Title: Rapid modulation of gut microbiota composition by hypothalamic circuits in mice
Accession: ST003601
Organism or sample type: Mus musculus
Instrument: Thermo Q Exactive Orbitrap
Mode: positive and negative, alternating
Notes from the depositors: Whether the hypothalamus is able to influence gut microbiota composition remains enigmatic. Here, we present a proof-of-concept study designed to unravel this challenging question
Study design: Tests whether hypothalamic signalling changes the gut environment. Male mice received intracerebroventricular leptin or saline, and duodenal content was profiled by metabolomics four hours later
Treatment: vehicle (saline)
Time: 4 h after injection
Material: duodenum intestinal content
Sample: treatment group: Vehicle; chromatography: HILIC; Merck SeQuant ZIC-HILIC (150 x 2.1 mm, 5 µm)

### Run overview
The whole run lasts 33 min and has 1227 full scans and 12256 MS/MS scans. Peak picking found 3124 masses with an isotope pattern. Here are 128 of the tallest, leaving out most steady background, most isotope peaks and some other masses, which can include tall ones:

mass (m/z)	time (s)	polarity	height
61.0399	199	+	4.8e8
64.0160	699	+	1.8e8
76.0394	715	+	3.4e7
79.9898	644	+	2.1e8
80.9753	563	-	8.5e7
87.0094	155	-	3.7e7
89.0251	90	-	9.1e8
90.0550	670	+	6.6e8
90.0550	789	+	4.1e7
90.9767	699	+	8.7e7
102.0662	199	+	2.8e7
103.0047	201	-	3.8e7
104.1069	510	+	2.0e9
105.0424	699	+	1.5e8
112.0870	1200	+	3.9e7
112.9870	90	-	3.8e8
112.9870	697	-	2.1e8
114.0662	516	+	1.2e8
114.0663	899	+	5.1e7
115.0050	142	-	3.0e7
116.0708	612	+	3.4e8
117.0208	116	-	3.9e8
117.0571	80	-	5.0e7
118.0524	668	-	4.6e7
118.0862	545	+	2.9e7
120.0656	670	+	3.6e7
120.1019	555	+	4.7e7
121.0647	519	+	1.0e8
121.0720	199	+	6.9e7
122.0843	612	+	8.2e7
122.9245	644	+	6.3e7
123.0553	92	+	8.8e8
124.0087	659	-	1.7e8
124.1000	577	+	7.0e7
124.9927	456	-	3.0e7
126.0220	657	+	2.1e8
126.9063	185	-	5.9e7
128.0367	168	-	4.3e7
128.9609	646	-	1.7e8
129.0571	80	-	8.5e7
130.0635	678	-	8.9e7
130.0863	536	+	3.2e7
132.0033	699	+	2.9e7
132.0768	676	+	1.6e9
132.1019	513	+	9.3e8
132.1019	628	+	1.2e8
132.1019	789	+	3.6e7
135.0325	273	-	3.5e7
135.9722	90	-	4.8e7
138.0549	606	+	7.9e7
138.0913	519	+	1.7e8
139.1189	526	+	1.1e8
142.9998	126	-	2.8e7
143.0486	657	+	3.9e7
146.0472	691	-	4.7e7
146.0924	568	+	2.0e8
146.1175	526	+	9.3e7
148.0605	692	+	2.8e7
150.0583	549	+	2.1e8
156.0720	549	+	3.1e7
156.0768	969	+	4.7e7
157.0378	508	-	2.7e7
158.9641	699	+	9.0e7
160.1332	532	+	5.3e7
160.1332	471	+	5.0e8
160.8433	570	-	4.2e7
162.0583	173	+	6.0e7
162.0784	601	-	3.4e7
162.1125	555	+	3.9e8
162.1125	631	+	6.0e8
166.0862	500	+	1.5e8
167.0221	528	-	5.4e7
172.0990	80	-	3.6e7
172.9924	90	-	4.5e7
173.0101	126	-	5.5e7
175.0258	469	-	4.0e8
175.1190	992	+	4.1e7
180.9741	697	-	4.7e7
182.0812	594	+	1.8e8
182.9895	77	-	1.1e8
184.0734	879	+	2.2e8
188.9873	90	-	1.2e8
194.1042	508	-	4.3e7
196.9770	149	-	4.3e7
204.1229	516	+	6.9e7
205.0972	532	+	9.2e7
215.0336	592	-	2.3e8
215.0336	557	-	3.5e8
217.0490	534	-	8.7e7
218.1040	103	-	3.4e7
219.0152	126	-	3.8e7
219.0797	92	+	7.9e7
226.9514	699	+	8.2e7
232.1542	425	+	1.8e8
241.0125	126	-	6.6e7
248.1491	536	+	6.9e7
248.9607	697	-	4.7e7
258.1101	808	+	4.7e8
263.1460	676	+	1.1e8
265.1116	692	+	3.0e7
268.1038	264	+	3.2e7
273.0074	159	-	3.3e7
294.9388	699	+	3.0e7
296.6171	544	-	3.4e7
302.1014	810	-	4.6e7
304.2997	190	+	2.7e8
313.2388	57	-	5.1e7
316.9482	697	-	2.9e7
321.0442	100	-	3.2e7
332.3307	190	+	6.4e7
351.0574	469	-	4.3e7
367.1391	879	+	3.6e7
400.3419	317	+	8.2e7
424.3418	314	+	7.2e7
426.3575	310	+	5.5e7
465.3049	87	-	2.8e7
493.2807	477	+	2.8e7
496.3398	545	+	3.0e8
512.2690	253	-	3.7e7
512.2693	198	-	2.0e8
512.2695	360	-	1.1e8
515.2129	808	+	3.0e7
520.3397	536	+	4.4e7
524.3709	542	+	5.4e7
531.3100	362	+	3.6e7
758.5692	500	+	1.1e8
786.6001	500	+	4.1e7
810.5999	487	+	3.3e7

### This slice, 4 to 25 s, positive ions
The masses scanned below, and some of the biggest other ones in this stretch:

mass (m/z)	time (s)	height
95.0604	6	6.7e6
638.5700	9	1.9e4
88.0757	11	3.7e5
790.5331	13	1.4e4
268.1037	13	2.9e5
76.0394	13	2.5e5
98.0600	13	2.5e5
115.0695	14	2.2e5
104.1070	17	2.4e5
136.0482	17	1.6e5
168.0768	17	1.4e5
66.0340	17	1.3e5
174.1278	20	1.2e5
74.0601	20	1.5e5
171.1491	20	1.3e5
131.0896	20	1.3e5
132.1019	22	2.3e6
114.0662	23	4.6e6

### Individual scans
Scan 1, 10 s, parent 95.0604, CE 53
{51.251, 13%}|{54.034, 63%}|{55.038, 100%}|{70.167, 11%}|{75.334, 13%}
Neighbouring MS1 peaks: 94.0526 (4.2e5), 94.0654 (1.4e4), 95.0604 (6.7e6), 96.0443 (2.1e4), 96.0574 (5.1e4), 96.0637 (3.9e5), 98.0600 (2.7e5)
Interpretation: Composition C5H7N2+; not identified further. Possibly formed in the source. Much of the strong signal is not assigned to this ion.

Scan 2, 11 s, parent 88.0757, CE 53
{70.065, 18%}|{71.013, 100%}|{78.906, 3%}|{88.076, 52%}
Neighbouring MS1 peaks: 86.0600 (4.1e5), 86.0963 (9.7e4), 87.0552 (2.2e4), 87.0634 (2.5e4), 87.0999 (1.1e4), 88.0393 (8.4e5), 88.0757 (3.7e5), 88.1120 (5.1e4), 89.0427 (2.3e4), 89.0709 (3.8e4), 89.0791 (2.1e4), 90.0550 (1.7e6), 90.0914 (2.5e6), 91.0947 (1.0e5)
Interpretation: Likely formula C4H9NO ([M+H]+, ion C4H10NO+). The spectrum may be mixed.

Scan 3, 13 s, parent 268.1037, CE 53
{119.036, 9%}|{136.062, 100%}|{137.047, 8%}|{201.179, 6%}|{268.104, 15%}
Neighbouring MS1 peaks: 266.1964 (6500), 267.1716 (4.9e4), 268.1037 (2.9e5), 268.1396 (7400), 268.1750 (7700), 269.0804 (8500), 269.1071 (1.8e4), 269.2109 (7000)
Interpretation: [M+H]+ of C10H13N5O4, probably Adenosine, Nc1ncnc2c1ncn2C1OC(CO)C(O)C1O. Estimated probability 0.84.
Assigned peaks:
119.036: C5H3N4+
136.062: C5H6N5+ protonated adenine
137.047: C5H5N4O+
268.104: C10H14N5O4+ (precursor)
Structure candidates for C10H13N5O4 [M+H]+, most likely first:
Adenosine, Nc1ncnc2c1ncn2C1OC(CO)C(O)C1O (84%)
something else (16%)

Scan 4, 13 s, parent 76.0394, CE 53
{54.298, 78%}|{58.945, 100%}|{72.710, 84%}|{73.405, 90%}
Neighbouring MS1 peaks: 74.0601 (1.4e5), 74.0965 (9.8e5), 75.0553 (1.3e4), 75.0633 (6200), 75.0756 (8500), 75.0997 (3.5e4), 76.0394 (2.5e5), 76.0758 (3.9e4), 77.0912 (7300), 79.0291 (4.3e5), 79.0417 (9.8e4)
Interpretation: Composition C2H6NO2+; not identified further. A better scan would help confirm this. Much of the strong signal is not assigned to this ion.

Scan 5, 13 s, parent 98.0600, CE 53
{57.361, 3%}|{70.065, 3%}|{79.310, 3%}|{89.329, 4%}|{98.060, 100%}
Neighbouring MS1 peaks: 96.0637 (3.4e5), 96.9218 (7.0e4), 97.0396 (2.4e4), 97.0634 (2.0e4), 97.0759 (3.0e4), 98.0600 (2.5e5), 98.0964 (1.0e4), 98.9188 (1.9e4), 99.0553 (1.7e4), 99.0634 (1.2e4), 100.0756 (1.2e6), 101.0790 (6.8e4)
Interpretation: Composition C5H8NO+; not identified further. A better scan would help confirm this.

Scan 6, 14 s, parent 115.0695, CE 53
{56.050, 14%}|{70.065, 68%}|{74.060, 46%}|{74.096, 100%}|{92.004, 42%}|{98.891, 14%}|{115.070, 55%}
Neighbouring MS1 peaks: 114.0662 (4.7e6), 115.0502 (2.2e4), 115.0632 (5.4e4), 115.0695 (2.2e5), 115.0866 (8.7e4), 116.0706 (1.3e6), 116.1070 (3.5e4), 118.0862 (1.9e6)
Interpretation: Best ion formula, uncertain: C4H8N3O+. The selected precursor is its M+1 isotope peak.

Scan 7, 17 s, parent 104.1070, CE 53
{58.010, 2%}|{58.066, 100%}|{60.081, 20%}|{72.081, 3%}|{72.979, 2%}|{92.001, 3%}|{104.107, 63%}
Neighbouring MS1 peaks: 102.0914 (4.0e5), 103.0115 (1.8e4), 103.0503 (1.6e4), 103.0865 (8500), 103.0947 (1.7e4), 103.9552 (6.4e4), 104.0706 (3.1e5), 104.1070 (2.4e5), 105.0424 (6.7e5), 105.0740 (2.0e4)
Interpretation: [M]+ of C5H14NO; a weak lead is Choline, C[N+](C)(C)CCO or something close to it. Estimated probability 0.62. Class: Organonitrogen compounds. The spectrum may be mixed.
Assigned peaks:
58.066: C3H8N+
60.081: C3H10N+
104.107: C5H14NO+ (precursor)
Structure candidates for C5H14NO [M]+, most likely first:
Choline, C[N+](C)(C)CCO (46%)
something else (54%)

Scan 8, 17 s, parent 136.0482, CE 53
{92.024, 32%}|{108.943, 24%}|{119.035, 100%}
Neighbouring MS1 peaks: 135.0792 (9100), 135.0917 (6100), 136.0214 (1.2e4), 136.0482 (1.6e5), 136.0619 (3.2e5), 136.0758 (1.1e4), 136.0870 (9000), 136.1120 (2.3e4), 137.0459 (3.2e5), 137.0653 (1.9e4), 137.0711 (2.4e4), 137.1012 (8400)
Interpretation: Composition C4H7N3NaO+; not identified further. This ion alone may not settle the call. The spectrum may be mixed.

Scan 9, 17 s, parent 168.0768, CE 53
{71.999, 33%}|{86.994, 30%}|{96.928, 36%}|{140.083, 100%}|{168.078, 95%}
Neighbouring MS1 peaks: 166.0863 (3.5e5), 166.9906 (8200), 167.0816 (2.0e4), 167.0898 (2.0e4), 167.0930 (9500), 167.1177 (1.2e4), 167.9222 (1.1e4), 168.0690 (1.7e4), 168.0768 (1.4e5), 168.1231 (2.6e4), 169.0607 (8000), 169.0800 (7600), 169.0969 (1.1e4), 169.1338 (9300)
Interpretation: Likely formula C7H9N3O2 ([M+H]+, ion C7H10N3O2+). Estimated probability 0.71.
Assigned peaks:
140.083: C6H10N3O+
168.078: C7H10N3O2+ (precursor)
Structure candidates for C7H9N3O2 [M+H]+, most likely first:
3-acetyl-1-methyl-6-methylidene-4H-1,2,4-triazin-5-one, C=C1C(=O)NC(C(C)=O)=NN1C (7%)
N-(2,4-dimethyl-6-oxo-1H-pyrimidin-5-yl)formamide, Cc1nc(C)c(NC=O)c(=O)[nH]1 (3%)
something else (90%)

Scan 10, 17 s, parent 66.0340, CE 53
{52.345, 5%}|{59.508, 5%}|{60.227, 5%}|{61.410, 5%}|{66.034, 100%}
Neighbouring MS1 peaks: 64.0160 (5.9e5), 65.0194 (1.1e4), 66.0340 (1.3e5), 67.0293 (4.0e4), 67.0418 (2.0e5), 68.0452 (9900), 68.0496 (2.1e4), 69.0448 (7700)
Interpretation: Best ion formula, uncertain: C4H4N+. This ion alone may not settle the call.

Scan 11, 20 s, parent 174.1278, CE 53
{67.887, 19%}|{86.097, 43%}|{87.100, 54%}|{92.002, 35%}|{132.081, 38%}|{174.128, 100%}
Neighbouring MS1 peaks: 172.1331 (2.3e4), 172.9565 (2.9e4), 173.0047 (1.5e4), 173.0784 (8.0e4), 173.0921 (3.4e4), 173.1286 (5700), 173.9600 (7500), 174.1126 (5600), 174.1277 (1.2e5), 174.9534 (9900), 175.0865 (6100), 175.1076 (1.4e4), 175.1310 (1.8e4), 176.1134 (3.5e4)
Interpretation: Best ion formula, uncertain: C12H16N+.

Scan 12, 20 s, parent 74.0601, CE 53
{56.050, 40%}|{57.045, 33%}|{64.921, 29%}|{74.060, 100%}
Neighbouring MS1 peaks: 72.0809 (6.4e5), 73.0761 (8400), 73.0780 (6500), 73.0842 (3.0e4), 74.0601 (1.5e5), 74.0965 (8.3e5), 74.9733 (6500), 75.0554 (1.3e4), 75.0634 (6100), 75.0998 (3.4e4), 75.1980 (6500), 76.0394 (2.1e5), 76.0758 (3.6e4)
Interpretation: Likely formula C3H7NO ([M+H]+, ion C3H8NO+). The spectrum may be mixed.

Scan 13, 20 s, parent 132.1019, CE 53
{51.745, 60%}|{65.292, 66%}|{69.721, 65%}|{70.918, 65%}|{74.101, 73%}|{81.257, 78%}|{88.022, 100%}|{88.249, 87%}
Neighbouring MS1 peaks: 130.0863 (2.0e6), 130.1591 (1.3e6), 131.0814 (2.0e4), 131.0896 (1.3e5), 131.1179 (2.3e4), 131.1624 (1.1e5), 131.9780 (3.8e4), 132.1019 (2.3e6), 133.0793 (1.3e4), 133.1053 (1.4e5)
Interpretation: Composition C6H14NO2+; not identified further. Much of the strong signal is not assigned to this ion.

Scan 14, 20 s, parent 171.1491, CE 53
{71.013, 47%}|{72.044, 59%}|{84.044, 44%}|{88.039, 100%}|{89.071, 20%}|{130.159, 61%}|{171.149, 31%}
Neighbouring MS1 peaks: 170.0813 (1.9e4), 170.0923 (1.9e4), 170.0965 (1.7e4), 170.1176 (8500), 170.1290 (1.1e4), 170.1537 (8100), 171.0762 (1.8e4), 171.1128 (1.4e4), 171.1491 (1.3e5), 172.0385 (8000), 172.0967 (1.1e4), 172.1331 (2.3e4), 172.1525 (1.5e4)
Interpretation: Composition C9H19N2O+; not identified further. A better scan would help confirm this. Much of the strong signal is not assigned to this ion.

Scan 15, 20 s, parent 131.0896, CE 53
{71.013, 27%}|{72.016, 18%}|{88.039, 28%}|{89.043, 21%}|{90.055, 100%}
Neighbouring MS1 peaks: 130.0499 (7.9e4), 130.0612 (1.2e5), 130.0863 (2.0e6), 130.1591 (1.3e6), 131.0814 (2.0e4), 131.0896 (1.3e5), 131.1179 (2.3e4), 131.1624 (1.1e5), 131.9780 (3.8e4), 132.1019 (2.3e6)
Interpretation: Likely formula C6H11NO2 ([M+H]+, ion C6H12NO2+). The selected precursor is its M+1 isotope peak. Estimated probability 0.89. The spectrum may be mixed.

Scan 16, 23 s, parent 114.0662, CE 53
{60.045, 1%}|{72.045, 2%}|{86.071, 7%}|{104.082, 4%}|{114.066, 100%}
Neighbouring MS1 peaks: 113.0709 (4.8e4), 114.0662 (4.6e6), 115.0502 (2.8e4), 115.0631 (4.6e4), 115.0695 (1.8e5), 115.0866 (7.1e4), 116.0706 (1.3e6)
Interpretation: [M+H]+ of C4H7N3O, probably Creatinine, CN1CC(=O)NC1=N. Estimated probability 0.71.
Assigned peaks:
60.045: C2H6NO+
72.045: C3H6NO+
86.071: C3H8N3+
114.066: C4H8N3O+ (precursor)
Structure candidates, most likely first:
Creatinine, CN1CC(=O)NC1=N as [M+H]+ (71%)
Creatine, CN(CC(=O)O)C(=N)N as [M+H-H2O]+ (5%)
something else (24%)

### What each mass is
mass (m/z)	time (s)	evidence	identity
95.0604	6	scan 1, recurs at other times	probably C5H7N2+ (the spectrum may be mixed) (perhaps background, or a peak's tail)
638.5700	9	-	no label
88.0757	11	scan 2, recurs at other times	probably C4H9NO [M+H]+ (the spectrum may be mixed) (perhaps background, or a peak's tail)
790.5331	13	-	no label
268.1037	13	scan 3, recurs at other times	likely Adenosine, C10H13N5O4 [M+H]+ (perhaps background, or a peak's tail)
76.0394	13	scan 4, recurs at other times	probably C2H6NO2+ (the spectrum may be mixed) (perhaps background, or a peak's tail)
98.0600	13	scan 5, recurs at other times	probably C5H8NO+ (perhaps background, or a peak's tail)
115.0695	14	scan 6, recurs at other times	perhaps an isotope peak of C4H8N3O+ (perhaps background, or a peak's tail)
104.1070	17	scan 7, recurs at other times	tentatively Choline or an isomer, C5H14NO [M]+ (the spectrum may be mixed) (perhaps background, or a peak's tail)
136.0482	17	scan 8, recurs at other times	probably C4H7N3NaO+ (the spectrum may be mixed) (perhaps background, or a peak's tail)
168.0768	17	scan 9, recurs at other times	probably C7H9N3O2 [M+H]+ (perhaps background, or a peak's tail)
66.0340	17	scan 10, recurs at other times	tentatively C4H4N+ (perhaps background, or a peak's tail)
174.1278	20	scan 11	tentatively C12H16N+
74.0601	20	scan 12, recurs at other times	probably C3H7NO [M+H]+ (the spectrum may be mixed) (perhaps background, or a peak's tail)
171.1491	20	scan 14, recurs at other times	probably C9H19N2O+ (the spectrum may be mixed) (perhaps background, or a peak's tail)
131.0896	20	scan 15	perhaps an isotope peak of C6H12NO2+
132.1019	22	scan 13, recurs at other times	probably C6H14NO2+ (the spectrum may be mixed) (perhaps background, or a peak's tail)
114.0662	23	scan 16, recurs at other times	likely Creatinine, C4H7N3O [M+H]+ (perhaps background, or a peak's tail)